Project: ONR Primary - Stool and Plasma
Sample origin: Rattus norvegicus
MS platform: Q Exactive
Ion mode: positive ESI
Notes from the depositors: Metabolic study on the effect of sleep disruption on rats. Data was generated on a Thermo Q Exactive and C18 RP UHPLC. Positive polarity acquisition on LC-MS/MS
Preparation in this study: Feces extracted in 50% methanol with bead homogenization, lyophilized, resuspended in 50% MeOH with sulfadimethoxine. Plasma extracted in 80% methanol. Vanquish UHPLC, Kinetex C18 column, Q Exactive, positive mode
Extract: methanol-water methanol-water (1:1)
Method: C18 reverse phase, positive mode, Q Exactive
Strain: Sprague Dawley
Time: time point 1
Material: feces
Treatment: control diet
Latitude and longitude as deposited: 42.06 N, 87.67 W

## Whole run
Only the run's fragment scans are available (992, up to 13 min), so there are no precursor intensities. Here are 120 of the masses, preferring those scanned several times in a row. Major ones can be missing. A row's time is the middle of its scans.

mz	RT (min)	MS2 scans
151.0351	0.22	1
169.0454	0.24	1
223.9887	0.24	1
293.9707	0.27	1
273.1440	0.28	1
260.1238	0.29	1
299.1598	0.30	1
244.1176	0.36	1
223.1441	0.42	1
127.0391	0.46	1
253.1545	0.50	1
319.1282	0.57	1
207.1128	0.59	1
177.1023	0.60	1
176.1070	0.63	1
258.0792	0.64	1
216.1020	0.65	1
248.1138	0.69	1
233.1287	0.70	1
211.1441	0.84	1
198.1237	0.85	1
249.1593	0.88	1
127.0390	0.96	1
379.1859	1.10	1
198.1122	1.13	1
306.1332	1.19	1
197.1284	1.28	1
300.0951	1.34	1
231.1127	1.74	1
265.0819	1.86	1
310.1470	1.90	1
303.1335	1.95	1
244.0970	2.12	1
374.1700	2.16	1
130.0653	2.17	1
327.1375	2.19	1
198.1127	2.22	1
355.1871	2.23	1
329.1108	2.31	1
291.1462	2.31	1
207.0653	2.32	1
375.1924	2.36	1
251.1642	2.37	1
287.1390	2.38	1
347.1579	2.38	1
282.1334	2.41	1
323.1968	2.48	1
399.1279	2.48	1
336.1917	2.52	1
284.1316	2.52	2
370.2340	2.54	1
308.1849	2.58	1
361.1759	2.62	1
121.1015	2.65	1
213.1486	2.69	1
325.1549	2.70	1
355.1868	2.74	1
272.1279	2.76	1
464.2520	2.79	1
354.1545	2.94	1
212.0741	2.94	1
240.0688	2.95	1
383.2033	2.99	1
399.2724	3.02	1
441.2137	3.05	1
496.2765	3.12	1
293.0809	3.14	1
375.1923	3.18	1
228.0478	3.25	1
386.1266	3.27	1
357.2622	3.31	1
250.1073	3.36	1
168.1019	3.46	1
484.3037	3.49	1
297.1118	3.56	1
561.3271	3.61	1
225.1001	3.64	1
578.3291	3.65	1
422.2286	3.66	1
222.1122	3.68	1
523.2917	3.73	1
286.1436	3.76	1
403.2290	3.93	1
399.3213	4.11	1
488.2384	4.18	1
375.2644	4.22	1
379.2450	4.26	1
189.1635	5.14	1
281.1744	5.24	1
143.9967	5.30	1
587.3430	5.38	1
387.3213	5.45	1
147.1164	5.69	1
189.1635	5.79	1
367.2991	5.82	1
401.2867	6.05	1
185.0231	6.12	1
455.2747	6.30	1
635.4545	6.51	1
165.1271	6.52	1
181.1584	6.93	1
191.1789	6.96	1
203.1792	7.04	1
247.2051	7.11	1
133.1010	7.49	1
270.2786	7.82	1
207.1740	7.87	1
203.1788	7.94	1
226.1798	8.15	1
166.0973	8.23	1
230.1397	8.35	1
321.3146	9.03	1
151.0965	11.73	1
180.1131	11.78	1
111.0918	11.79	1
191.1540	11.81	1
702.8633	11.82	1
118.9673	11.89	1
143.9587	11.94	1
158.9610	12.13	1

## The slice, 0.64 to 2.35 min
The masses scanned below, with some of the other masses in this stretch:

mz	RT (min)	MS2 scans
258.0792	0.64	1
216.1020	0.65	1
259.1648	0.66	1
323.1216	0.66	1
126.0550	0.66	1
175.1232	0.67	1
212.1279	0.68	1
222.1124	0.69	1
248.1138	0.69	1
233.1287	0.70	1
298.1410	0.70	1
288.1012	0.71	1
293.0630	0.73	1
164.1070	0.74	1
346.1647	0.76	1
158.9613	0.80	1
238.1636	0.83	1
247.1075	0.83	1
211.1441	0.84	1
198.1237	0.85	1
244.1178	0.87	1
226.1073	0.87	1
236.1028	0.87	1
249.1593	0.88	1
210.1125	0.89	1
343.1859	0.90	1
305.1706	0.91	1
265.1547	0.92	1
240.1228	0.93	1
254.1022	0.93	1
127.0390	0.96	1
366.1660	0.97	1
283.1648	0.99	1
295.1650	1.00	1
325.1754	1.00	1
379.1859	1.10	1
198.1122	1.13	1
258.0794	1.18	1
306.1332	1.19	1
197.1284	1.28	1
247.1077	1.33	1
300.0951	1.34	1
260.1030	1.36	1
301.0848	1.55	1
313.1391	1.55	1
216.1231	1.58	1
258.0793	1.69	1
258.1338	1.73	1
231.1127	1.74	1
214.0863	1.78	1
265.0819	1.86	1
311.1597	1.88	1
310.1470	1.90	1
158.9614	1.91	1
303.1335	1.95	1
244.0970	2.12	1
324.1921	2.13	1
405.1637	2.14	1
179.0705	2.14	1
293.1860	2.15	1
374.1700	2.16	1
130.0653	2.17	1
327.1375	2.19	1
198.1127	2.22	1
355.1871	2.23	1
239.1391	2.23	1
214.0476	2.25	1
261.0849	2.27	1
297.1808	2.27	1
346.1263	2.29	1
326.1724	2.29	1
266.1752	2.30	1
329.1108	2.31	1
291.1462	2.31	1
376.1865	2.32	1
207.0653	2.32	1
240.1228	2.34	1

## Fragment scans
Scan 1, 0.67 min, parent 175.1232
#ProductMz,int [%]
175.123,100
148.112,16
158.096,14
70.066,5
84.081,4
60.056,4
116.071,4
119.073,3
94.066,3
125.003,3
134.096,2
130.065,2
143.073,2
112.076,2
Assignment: Composition C11H15N2+; not identified further.
Peaks:
70.066 C4H8N+ loss of C7H7N
84.081 C5H10N+ loss of C6H5N
94.066 C6H8N+ loss of C5H7N
119.073 C8H9N+•
130.065 C9H8N+ loss of C2H7N
134.096 C9H12N+ loss of C2H3N
143.073 C10H9N+•
148.112 C10H14N+ loss of HCN
158.096 C11H12N+ loss of NH3
175.123 C11H15N2+ precursor

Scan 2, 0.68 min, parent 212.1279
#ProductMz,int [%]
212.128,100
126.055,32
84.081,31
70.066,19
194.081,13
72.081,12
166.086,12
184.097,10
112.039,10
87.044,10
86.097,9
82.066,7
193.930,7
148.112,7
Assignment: Best ion formula, uncertain: C11H18NO3+.
Peaks:
70.066 C4H8N+ loss of C7H10O3
72.081 C4H10N+ loss of C7H8O3
82.066 C5H8N+ loss of C6H10O3
84.081 C5H10N+ loss of C6H8O3
86.097 C5H12N+ loss of C6H6O3
87.044 C4H7O2+ loss of C7H11NO
112.039 C5H6NO2+ loss of C6H12O
126.055 C6H8NO2+ loss of C5H10O
148.112 C10H14N+ loss of CH2O2 + H2O
166.086 C9H12NO2+ loss of C2H6O
184.097 C9H14NO3+ loss of C2H4
212.128 C11H18NO3+ precursor

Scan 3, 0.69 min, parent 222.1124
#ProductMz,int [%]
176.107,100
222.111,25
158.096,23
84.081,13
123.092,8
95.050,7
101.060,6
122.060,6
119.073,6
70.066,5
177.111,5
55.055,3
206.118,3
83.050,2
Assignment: C12H16NO3+; most likely C12H15NO3 as [M+H]+. No structure assigned. Class: Carboxylic acids and derivatives.
Peaks:
70.066 C4H8N+ loss of C8H8O3
84.081 C5H10N+ loss of C7H6O3
95.050 C6H7O+ loss of C6H9NO2
101.060 C5H9O2+ loss of C7H7NO
122.060 C7H8NO+ loss of C5H8O2
158.096 C11H12N+ loss of CH2O2 + H2O
176.107 C11H14NO+ loss of CH2O2
222.111 C12H16NO3+ precursor

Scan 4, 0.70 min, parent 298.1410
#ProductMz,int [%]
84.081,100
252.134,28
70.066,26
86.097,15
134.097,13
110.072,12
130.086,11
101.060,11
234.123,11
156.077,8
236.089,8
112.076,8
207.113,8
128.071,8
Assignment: Small ions: 156.077 C6H10N3O2+, 134.097 C9H12N+, 130.086 C6H12NO2+, 128.071 C6H10NO2+, 112.076 C6H10NO+, 101.060 C5H9O2+, 86.097 C5H12N+, 84.081 C5H10N+, 70.066 C4H8N+. Possible markers: 86.097 (leucine or isoleucine immonium), 84.081 (lysine or pipecolate immonium), 70.066 (proline immonium). No confident formula. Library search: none.

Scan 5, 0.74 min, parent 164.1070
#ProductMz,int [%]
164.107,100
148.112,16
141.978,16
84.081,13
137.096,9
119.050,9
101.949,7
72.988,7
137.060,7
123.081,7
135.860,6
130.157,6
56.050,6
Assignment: Best ion formula, uncertain: C10H14NO+.

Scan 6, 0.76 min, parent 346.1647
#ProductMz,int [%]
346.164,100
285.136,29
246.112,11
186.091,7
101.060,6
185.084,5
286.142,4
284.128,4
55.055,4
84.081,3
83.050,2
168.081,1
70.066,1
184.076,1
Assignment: The ion is best explained as C19H24NO5+.
Peaks:
55.055 C4H7+
70.066 C4H8N+
83.050 C5H7O+
84.081 C5H10N+
101.060 C5H9O2+
168.081 C12H10N+ loss of C7H14O5
185.084 C12H11NO+•
186.091 C12H12NO+ loss of C7H12O4
246.112 C14H16NO3+ loss of C5H8O2
284.128 C17H18NO3+ loss of C2H6O2
285.136 C17H19NO3+•
346.164 C19H24NO5+ precursor

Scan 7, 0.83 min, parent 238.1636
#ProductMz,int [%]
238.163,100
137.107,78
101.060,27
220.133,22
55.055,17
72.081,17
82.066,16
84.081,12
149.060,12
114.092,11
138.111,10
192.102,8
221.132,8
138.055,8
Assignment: Small ions: 84.081 C5H10N+, 82.066 C5H8N+, 72.081 C4H10N+, 55.055 C4H7+. Possible markers: 84.081 (lysine or pipecolate immonium). No confident formula. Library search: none.

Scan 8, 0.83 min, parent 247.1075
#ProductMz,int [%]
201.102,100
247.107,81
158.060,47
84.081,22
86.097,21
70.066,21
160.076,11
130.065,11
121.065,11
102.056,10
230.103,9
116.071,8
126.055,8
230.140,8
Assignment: Best ion formula, uncertain: C13H15N2O3+.
Peaks:
70.066 C4H8N+ loss of C9H7NO3
84.081 C5H10N+ loss of C8H5NO3
102.056 C4H8NO2+ loss of C9H7NO
116.071 C5H10NO2+ loss of C8H5NO
121.065 C8H9O+ loss of C5H6N2O2
126.055 C6H8NO2+ loss of C7H7NO
130.065 C9H8N+ loss of C4H7NO3
158.060 C10H8NO+ loss of C3H7NO2
160.076 C10H10NO+ loss of C3H5NO2
201.102 C12H13N2O+ loss of CH2O2
247.107 C13H15N2O3+ precursor

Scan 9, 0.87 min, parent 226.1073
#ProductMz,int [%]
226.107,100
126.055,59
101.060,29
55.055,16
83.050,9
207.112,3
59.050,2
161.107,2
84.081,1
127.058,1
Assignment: Composition C11H16NO4+; not identified further.
Peaks:
55.055 C4H7+ loss of C7H9NO4
59.050 C3H7O+ loss of C8H9NO3
83.050 C5H7O+ loss of C6H9NO3
101.060 C5H9O2+ loss of C6H7NO2
126.055 C6H8NO2+ loss of C5H8O2
226.107 C11H16NO4+ precursor

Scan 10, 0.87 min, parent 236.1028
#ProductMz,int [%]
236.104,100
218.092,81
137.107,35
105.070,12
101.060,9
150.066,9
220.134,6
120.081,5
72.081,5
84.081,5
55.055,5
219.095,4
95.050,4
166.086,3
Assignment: C11H14N3O3+; most likely C11H13N3O3 as [M+H]+. No structure assigned.
Peaks:
55.055 C4H7+ loss of C7H7N3O3
72.081 C4H10N+ loss of C7H4N2O3
84.081 C5H10N+ loss of C6H4N2O3
95.050 C6H7O+ loss of C5H7N3O2
101.060 C5H9O2+ loss of C6H5N3O
105.070 C8H9+ loss of C3H5N3O3
120.081 C8H10N+ loss of C3H4N2O3
137.107 C8H13N2+ loss of C3HNO3
150.066 C7H8N3O+ loss of C4H6O2
166.086 C9H12NO2+ loss of C2H2N2O
218.092 C11H12N3O2+ loss of H2O
236.104 C11H14N3O3+ precursor
Chance of each structure for C11H13N3O3 [M+H]+:
37% 4-[(2-oxo-1,3-dihydrobenzimidazol-5-yl)amino]butanoic acid, O=C(O)CCCNc1ccc2[nH]c(=O)[nH]c2c1
63% other

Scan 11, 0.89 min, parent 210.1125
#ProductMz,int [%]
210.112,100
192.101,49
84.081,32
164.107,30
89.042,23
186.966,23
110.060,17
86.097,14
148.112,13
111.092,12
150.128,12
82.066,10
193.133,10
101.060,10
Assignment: Composition C11H16NO3+; not identified further.
Peaks:
82.066 C5H8N+ loss of C6H8O3
84.081 C5H10N+ loss of C6H6O3
86.097 C5H12N+ loss of C6H4O3
101.060 C5H9O2+ loss of C6H7NO
110.060 C6H8NO+ loss of C5H8O2
148.112 C10H14N+ loss of CH2O3
164.107 C10H14NO+ loss of CH2O2
192.101 C11H14NO2+ loss of H2O
210.112 C11H16NO3+ precursor

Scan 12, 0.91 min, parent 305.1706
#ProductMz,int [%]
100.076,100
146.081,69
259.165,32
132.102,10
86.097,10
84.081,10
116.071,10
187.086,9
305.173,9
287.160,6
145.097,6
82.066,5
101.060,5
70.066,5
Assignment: C13H25N2O6+; most likely C13H24N2O6 as [M+H]+. No structure assigned. Class: Carboxylic acids and derivatives.
Peaks:
70.066 C4H8N+
82.066 C5H8N+
84.081 C5H10N+
86.097 C5H12N+
100.076 C5H10NO+
101.060 C5H9O2+
116.071 C5H10NO2+ loss of C8H15NO4
132.102 C6H14NO2+ loss of C7H11NO4
145.097 C6H13N2O2+ loss of C7H12O4
146.081 C6H12NO3+ loss of C7H13NO3
187.086 C11H11N2O+
259.165 C12H23N2O4+ loss of CH2O2
287.160 C13H23N2O5+ loss of H2O
305.173 C13H25N2O6+ precursor
Chance of each structure for C13H24N2O6 [M+H]+:
5% CCC(C)C(NC(=O)C(NC(C)C(=O)O)C(C)O)C(=O)O (in silico)
5% CCC(C)C(NC(=O)C(C)NC(C(=O)O)C(C)O)C(=O)O (in silico)
90% other

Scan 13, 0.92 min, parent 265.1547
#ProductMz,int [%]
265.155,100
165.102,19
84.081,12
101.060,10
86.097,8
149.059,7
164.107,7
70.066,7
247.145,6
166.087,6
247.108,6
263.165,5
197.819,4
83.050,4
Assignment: Composition C14H21N2O3+; not identified further.
Peaks:
70.066 C4H8N+ loss of C10H13NO3
83.050 C5H7O+ loss of C9H14N2O2
84.081 C5H10N+ loss of C9H11NO3
86.097 C5H12N+ loss of C9H9NO3
101.060 C5H9O2+ loss of C9H12N2O
149.059 C9H9O2+ loss of C5H12N2O
164.107 C10H14NO+ loss of C4H7NO2
165.102 C9H13N2O+ loss of C5H8O2
166.087 C9H12NO2+ loss of C5H9NO
247.145 C14H19N2O2+ loss of H2O
265.155 C14H21N2O3+ precursor

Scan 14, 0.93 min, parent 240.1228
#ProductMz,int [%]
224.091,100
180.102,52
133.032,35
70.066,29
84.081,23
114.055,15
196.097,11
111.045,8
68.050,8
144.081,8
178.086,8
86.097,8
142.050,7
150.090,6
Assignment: Composition C12H18NO4+; not identified further.
Peaks:
68.050 C4H6N+ loss of C8H12O4
70.066 C4H8N+ loss of C8H10O4
84.081 C5H10N+ loss of C7H8O4
86.097 C5H12N+ loss of C7H6O4
111.045 C6H7O2+ loss of C6H11NO2
114.055 C5H8NO2+ loss of C7H10O2
142.050 C6H8NO3+ loss of C6H10O
144.081 C10H10N+
178.086 C10H12NO2+ loss of C2H6O2
180.102 C10H14NO2+ loss of C2H4O2
196.097 C10H14NO3+ loss of C2H4O
224.091 C11H14NO4+ loss of CH4

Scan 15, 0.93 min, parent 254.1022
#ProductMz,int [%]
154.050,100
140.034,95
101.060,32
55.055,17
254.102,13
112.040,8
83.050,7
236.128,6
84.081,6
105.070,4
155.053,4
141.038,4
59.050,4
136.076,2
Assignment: Composition C12H16NO5+; not identified further. Class: Pyridines and derivatives.
Peaks:
55.055 C4H7+ loss of C8H9NO5
83.050 C5H7O+ loss of C7H9NO4
84.081 C5H10N+ loss of C7H6O5
101.060 C5H9O2+ loss of C7H7NO3
105.070 C8H9+ loss of C4H7NO5
112.040 C5H6NO2+ loss of C7H10O3
140.034 C6H6NO3+ loss of C6H10O2
154.050 C7H8NO3+ loss of C5H8O2
254.102 C12H16NO5+ precursor

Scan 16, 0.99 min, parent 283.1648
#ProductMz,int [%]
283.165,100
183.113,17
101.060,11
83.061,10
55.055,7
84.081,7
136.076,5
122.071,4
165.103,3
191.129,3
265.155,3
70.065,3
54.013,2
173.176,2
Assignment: Composition C14H23N2O4+; not identified further. Another ion of the same compound would help confirm this.
Peaks:
55.055 C4H7+
70.065 C4H8N+
83.061 C4H7N2+
84.081 C5H10N+ loss of C9H13NO4
101.060 C5H9O2+ loss of C9H14N2O2
136.076 C8H10NO+ loss of C6H13NO3
165.103 C9H13N2O+ loss of C5H10O3
183.113 C9H15N2O2+ loss of C5H8O2
191.129 C9H19O4+ loss of C5H4N2
265.155 C14H21N2O3+ loss of H2O
283.165 C14H23N2O4+ precursor

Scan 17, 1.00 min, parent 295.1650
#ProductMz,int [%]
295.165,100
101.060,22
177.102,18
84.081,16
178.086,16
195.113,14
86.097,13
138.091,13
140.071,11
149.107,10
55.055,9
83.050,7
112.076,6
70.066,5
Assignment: Composition C15H23N2O4+; not identified further.
Peaks:
55.055 C4H7+
70.066 C4H8N+
83.050 C5H7O+
84.081 C5H10N+
86.097 C5H12N+
101.060 C5H9O2+ loss of C10H14N2O2
112.076 C6H10NO+ loss of C9H13NO3
138.091 C8H12NO+ loss of C7H11NO3
140.071 C7H10NO2+ loss of C8H13NO2
149.107 C9H13N2+ loss of C6H10O4
177.102 C10H13N2O+ loss of C5H10O3
178.086 C10H12NO2+ loss of C5H11NO2
195.113 C10H15N2O2+ loss of C5H8O2
295.165 C15H23N2O4+ precursor

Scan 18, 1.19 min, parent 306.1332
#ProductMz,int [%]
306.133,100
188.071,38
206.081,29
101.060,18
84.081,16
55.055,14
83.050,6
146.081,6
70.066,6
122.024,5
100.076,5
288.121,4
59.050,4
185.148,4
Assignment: Best ion formula, uncertain: C16H20NO5+.
Peaks:
55.055 C4H7+
59.050 C3H7O+
70.066 C4H8N+
83.050 C5H7O+
84.081 C5H10N+
100.076 C5H10NO+
101.060 C5H9O2+
122.024 C6H4NO2+ loss of C10H16O3
146.081 C6H12NO3+ loss of C10H8O2
188.071 C11H10NO2+ loss of C5H10O3
206.081 C11H12NO3+ loss of C5H8O2
306.133 C16H20NO5+ precursor

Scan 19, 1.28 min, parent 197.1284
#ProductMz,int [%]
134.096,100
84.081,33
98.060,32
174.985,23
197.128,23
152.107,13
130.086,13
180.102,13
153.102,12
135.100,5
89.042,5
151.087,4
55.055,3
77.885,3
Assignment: Composition C10H17N2O2+; not identified further. Class: Carboxylic acids and derivatives.
Peaks:
84.081 C5H10N+ loss of C5H7NO2
98.060 C5H8NO+ loss of C5H9NO
130.086 C6H12NO2+ loss of C4H5N
134.096 C9H12N+ loss of CH5NO2
152.107 C9H14NO+ loss of CH3NO
153.102 C8H13N2O+ loss of C2H4O
180.102 C10H14NO2+ loss of NH3
197.128 C10H17N2O2+ precursor

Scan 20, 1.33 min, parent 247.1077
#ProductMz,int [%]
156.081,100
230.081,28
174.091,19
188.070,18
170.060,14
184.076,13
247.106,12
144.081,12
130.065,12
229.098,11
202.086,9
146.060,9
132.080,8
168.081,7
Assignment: C13H15N2O3+; most likely C13H14N2O3 as [M+H]+. No structure assigned.
Peaks:
130.065 C9H8N+ loss of C4H7NO3
132.080 C9H10N+ loss of C4H5NO3
144.081 C10H10N+ loss of C3H5NO3
146.060 C9H8NO+ loss of C4H7NO2
156.081 C11H10N+ loss of C2H5NO3
168.081 C12H10N+ loss of CH5NO3
170.060 C11H8NO+ loss of C2H7NO2
174.091 C11H12NO+ loss of C2H3NO2
184.076 C12H10NO+ loss of CH5NO2
188.070 C11H10NO2+ loss of C2H5NO
202.086 C12H12NO2+ loss of CH3NO
229.098 C13H13N2O2+ loss of H2O
230.081 C13H12NO3+ loss of NH3
247.106 C13H15N2O3+ precursor
Chance of each structure for C13H14N2O3 [M+H]+:
43% O=C(O)C1Cc2c([nH]c3ccccc23)C(CO)N1
4% 2-amino-5-(1H-indol-3-yl)-4-oxopentanoic acid, NC(CC(=O)Cc1c[nH]c2ccccc12)C(=O)O
53% other

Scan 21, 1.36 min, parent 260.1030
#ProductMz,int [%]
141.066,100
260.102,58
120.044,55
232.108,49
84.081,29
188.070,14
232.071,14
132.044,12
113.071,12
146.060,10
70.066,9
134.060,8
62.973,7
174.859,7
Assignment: Formula C13H13N3O3 ([M+H]+), rings plus double bonds: 9. No structure assigned.
Peaks:
70.066 C4H8N+ loss of C9H6N2O3
84.081 C5H10N+ loss of C8H4N2O3
113.071 C5H9N2O+ loss of C8H5NO2
120.044 C7H6NO+ loss of C6H8N2O2
132.044 C8H6NO+ loss of C5H8N2O2
134.060 C8H8NO+ loss of C5H6N2O2
141.066 C6H9N2O2+ loss of C7H5NO
146.060 C9H8NO+ loss of C4H6N2O2
188.070 C11H10NO2+ loss of C2H4N2O
232.071 C11H10N3O3+ loss of C2H4
232.108 C12H14N3O2+ loss of CO
260.102 C13H14N3O3+ precursor

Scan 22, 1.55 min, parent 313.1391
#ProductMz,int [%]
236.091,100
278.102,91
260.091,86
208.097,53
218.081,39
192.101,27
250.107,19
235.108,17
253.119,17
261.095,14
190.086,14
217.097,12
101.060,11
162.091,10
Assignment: C14H21N2O6+; most likely C14H20N2O6 as [M+H]+. No structure assigned.
Peaks:
101.060 C5H9O2+
162.091 C10H12NO+ loss of C4H9NO5
190.086 C11H12NO2+ loss of C3H9NO4
208.097 C11H14NO3+ loss of C3H7NO3
217.097 C12H13N2O2+
218.081 C12H12NO3+
235.108 C12H15N2O3+ loss of C2H6O3
236.091 C12H14NO4+ loss of C2H7NO2
250.107 C13H16NO4+ loss of CH5NO2
253.119 C12H17N2O4+ loss of C2H4O2
260.091 C14H14NO4+ loss of 2 H2O + NH3
278.102 C14H16NO5+ loss of H2O + NH3

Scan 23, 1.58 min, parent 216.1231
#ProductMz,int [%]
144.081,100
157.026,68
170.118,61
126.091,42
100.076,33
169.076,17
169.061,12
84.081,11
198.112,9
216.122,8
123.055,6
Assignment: C10H18NO4+; most likely C10H17NO4 as [M+H]+. No structure assigned.
Peaks:
84.081 C5H10N+ loss of C5H8O4
100.076 C5H10NO+ loss of C5H8O3
126.091 C7H12NO+ loss of C3H6O3
144.081 C10H10N+
170.118 C9H16NO2+ loss of CH2O2
198.112 C10H16NO3+ loss of H2O
216.122 C10H18NO4+ precursor
Chance of each structure for C10H17NO4 [M+H]+:
40% CC(C)C(C(=O)O)N1CCCC1C(=O)O
6% 3-methyl-2-(4-oxopentanoylamino)butanoic acid, CC(=O)CCC(=O)NC(C(=O)O)C(C)C
3% CCCC(=O)NC(CCC(C)=O)C(=O)O (in silico)
51% other

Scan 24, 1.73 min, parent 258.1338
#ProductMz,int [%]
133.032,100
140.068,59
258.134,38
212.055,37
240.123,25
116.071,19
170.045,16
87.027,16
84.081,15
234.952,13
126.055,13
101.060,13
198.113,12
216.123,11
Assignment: Neutral losses: H2O to 240.123, C2H2O to 216.123, C2H4O2 to 198.113. Small ions: 126.055 C6H8NO2+, 116.071 C5H10NO2+, 101.060 C5H9O2+, 84.081 C5H10N+. No confident formula. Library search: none.

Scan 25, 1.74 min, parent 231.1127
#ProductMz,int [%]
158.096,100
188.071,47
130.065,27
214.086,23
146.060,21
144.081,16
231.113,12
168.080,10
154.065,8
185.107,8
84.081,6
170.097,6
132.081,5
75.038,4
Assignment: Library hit: Tetrahydroharman-3-carboxylic acid; C13H14N2O2; [M+H]+; c1ccc2[nH]c3c(c2c1)CC(C(=O)O)NC3C. Stereochemistry is not determined. (Alkaloids and derivatives / Harmala alkaloids).
Peaks:
130.065 C9H8N+ indolylmethyl (quinolinium)
132.081 C9H10N+ loss of C4H5NO2
144.081 C10H10N+ loss of C3H5NO2
146.060 C9H8NO+ loss of C4H7NO
154.065 C11H8N+ loss of C2H7NO2
158.096 C11H12N+ loss of C2H3NO2
168.080 C12H10N+ loss of CH5NO2
170.097 C12H12N+ loss of CH3NO2
185.107 C12H13N2+ loss of CH2O2
188.071 C11H10NO2+ loss of C2H5N
214.086 C13H12NO2+ loss of NH3
231.113 C13H15N2O2+ precursor

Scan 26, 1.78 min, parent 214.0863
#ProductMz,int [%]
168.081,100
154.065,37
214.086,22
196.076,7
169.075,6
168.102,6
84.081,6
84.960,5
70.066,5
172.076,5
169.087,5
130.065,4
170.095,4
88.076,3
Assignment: Comes out with scan 25, and together they fit one molecule, C13H14N2O2, as [M+H]+ there and [M+H-NH3]+ here. The ion is then C13H12NO2+.
Peaks:
154.065 C11H8N+ loss of C2H4O2
168.081 C12H10N+ loss of CH2O2
172.076 C11H10NO+ loss of C2H2O
196.076 C13H10NO+ loss of H2O
214.086 C13H12NO2+ precursor

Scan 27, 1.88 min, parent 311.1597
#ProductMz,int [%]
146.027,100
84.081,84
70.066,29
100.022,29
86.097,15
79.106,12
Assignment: Small ions: 86.097 C5H12N+, 84.081 C5H10N+, 70.066 C4H8N+. Possible markers: 84.081 (lysine or pipecolate immonium), 70.066 (proline immonium). No confident formula. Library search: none.

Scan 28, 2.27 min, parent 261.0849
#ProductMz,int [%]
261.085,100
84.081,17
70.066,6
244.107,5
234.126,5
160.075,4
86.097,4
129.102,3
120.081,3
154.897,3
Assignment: Best ion formula, uncertain: C11H14N2NaO4+. Another ion of the same compound would help confirm this.
Peaks:
70.066 C4H8N+ loss of C7H6NNaO4
84.081 C5H10N+ loss of C6H4NNaO4
86.097 C5H12N+ loss of C6H2NNaO4
120.081 C8H10N+ loss of C3H4NNaO4
160.075 C10H10NO+ loss of CH4NNaO3
261.085 C11H14N2NaO4+ precursor

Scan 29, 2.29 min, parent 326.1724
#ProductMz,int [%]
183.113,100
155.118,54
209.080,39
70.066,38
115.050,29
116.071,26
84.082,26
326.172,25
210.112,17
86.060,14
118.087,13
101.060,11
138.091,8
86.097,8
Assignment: Best ion formula, uncertain: C15H24N3O5+. This scan alone may not settle the call.
Peaks:
70.066 C4H8N+
84.082 C5H10N+
86.060 C4H8NO+
86.097 C5H12N+
101.060 C5H9O2+
115.050 C4H7N2O2+
116.071 C5H10NO2+
118.087 C5H12NO2+
138.091 C8H12NO+ loss of C7H12N2O4
155.118 C8H15N2O+ loss of C7H9NO4
183.113 C9H15N2O2+ loss of C6H9NO3
209.080 C11H13O4+ loss of C4H11N3O
210.112 C11H16NO3+ loss of C4H8N2O2
326.172 C15H24N3O5+ precursor

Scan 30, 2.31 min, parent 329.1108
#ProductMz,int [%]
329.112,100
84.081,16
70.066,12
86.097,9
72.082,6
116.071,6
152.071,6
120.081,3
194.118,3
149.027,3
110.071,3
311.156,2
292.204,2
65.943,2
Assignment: Small ions: 120.081 C8H10N+, 116.071 C5H10NO2+, 110.071 C5H8N3+, 86.097 C5H12N+, 84.081 C5H10N+, 72.082 C4H10N+, 70.066 C4H8N+. Possible markers: 120.081 (phenylalanine immonium), 110.071 (histidine immonium), 86.097 (leucine or isoleucine immonium). No confident formula. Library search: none.

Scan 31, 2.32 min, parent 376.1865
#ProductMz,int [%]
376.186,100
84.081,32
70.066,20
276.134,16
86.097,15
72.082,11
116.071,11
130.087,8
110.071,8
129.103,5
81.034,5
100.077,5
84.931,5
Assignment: Best ion formula, uncertain: C19H26N3O5+. Another ion of the same compound would help confirm this.
Peaks:
70.066 C4H8N+
72.082 C4H10N+
81.034 C5H5O+
84.081 C5H10N+
86.097 C5H12N+
100.077 C5H10NO+
110.071 C5H8N3+
116.071 C5H10NO2+
129.103 C6H13N2O+
130.087 C6H12NO2+
276.134 C14H18N3O3+ loss of C5H8O2
376.186 C19H26N3O5+ precursor

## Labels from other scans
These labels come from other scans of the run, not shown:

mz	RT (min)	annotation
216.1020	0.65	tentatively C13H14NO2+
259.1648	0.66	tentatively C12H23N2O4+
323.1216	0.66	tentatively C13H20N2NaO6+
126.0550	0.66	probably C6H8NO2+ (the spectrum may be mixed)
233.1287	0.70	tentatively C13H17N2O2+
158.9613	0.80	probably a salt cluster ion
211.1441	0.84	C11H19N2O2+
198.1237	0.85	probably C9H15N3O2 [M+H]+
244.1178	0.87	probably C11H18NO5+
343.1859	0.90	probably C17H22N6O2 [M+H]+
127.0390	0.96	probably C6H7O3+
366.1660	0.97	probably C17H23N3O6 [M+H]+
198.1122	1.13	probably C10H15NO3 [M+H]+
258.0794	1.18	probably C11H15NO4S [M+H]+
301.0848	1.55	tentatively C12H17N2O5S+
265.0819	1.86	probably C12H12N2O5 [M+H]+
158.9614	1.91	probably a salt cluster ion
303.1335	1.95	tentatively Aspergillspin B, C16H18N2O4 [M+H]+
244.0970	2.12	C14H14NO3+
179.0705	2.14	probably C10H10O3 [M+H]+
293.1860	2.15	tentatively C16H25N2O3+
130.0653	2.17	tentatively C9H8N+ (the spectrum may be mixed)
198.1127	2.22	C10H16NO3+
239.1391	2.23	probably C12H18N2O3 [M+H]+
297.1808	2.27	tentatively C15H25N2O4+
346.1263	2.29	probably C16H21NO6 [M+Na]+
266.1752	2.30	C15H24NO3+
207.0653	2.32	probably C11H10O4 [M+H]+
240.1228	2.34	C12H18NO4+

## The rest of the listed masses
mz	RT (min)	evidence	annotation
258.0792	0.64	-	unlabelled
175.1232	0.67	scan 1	C11H15N2+
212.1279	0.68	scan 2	tentatively C11H18NO3+
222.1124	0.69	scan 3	probably C12H15NO3 [M+H]+
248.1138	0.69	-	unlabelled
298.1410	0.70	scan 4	unlabelled
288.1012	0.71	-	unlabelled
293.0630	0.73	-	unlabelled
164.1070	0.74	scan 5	tentatively C10H14NO+
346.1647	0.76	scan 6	C19H24NO5+
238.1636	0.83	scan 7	unlabelled
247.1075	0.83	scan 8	tentatively C13H15N2O3+
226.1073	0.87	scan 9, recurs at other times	C11H16NO4+ (perhaps background, or a peak's tail)
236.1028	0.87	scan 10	probably C11H13N3O3 [M+H]+
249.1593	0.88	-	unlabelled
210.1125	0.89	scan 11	C11H16NO3+
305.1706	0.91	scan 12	probably C13H24N2O6 [M+H]+
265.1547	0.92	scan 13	C14H21N2O3+
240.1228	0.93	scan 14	C12H18NO4+
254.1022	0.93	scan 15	C12H16NO5+
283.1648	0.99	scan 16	probably C14H23N2O4+
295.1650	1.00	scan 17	C15H23N2O4+
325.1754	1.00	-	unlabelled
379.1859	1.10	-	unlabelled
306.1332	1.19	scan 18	tentatively C16H20NO5+
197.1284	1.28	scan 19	C10H17N2O2+
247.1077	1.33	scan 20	probably C13H14N2O3 [M+H]+
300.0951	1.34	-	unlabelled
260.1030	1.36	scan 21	probably C13H13N3O3 [M+H]+
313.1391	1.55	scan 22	probably C14H20N2O6 [M+H]+
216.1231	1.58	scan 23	probably C10H17NO4 [M+H]+
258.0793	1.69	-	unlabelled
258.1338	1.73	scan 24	unlabelled
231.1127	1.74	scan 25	putatively Tetrahydroharman-3-carboxylic acid, C13H14N2O2 [M+H]+
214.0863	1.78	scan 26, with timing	probably [M+H-NH3]+ of the molecule that gives 231.1127 (putatively Tetrahydroharman-3-carboxylic acid)
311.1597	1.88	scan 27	unlabelled
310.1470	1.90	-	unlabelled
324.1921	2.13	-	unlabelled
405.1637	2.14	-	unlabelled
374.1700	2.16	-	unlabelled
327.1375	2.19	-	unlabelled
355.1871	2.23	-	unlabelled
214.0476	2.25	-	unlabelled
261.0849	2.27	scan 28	tentatively C11H14N2NaO4+
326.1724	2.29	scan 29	tentatively C15H24N3O5+
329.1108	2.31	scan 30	unlabelled
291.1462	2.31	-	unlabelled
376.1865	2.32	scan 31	tentatively C19H26N3O5+

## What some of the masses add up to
- At 1.74 min, 2 masses probably come from one molecule, putatively Tetrahydroharman-3-carboxylic acid (C13H14N2O2): 231.1127 [M+H]+ and 214.0863 [M+H-NH3]+.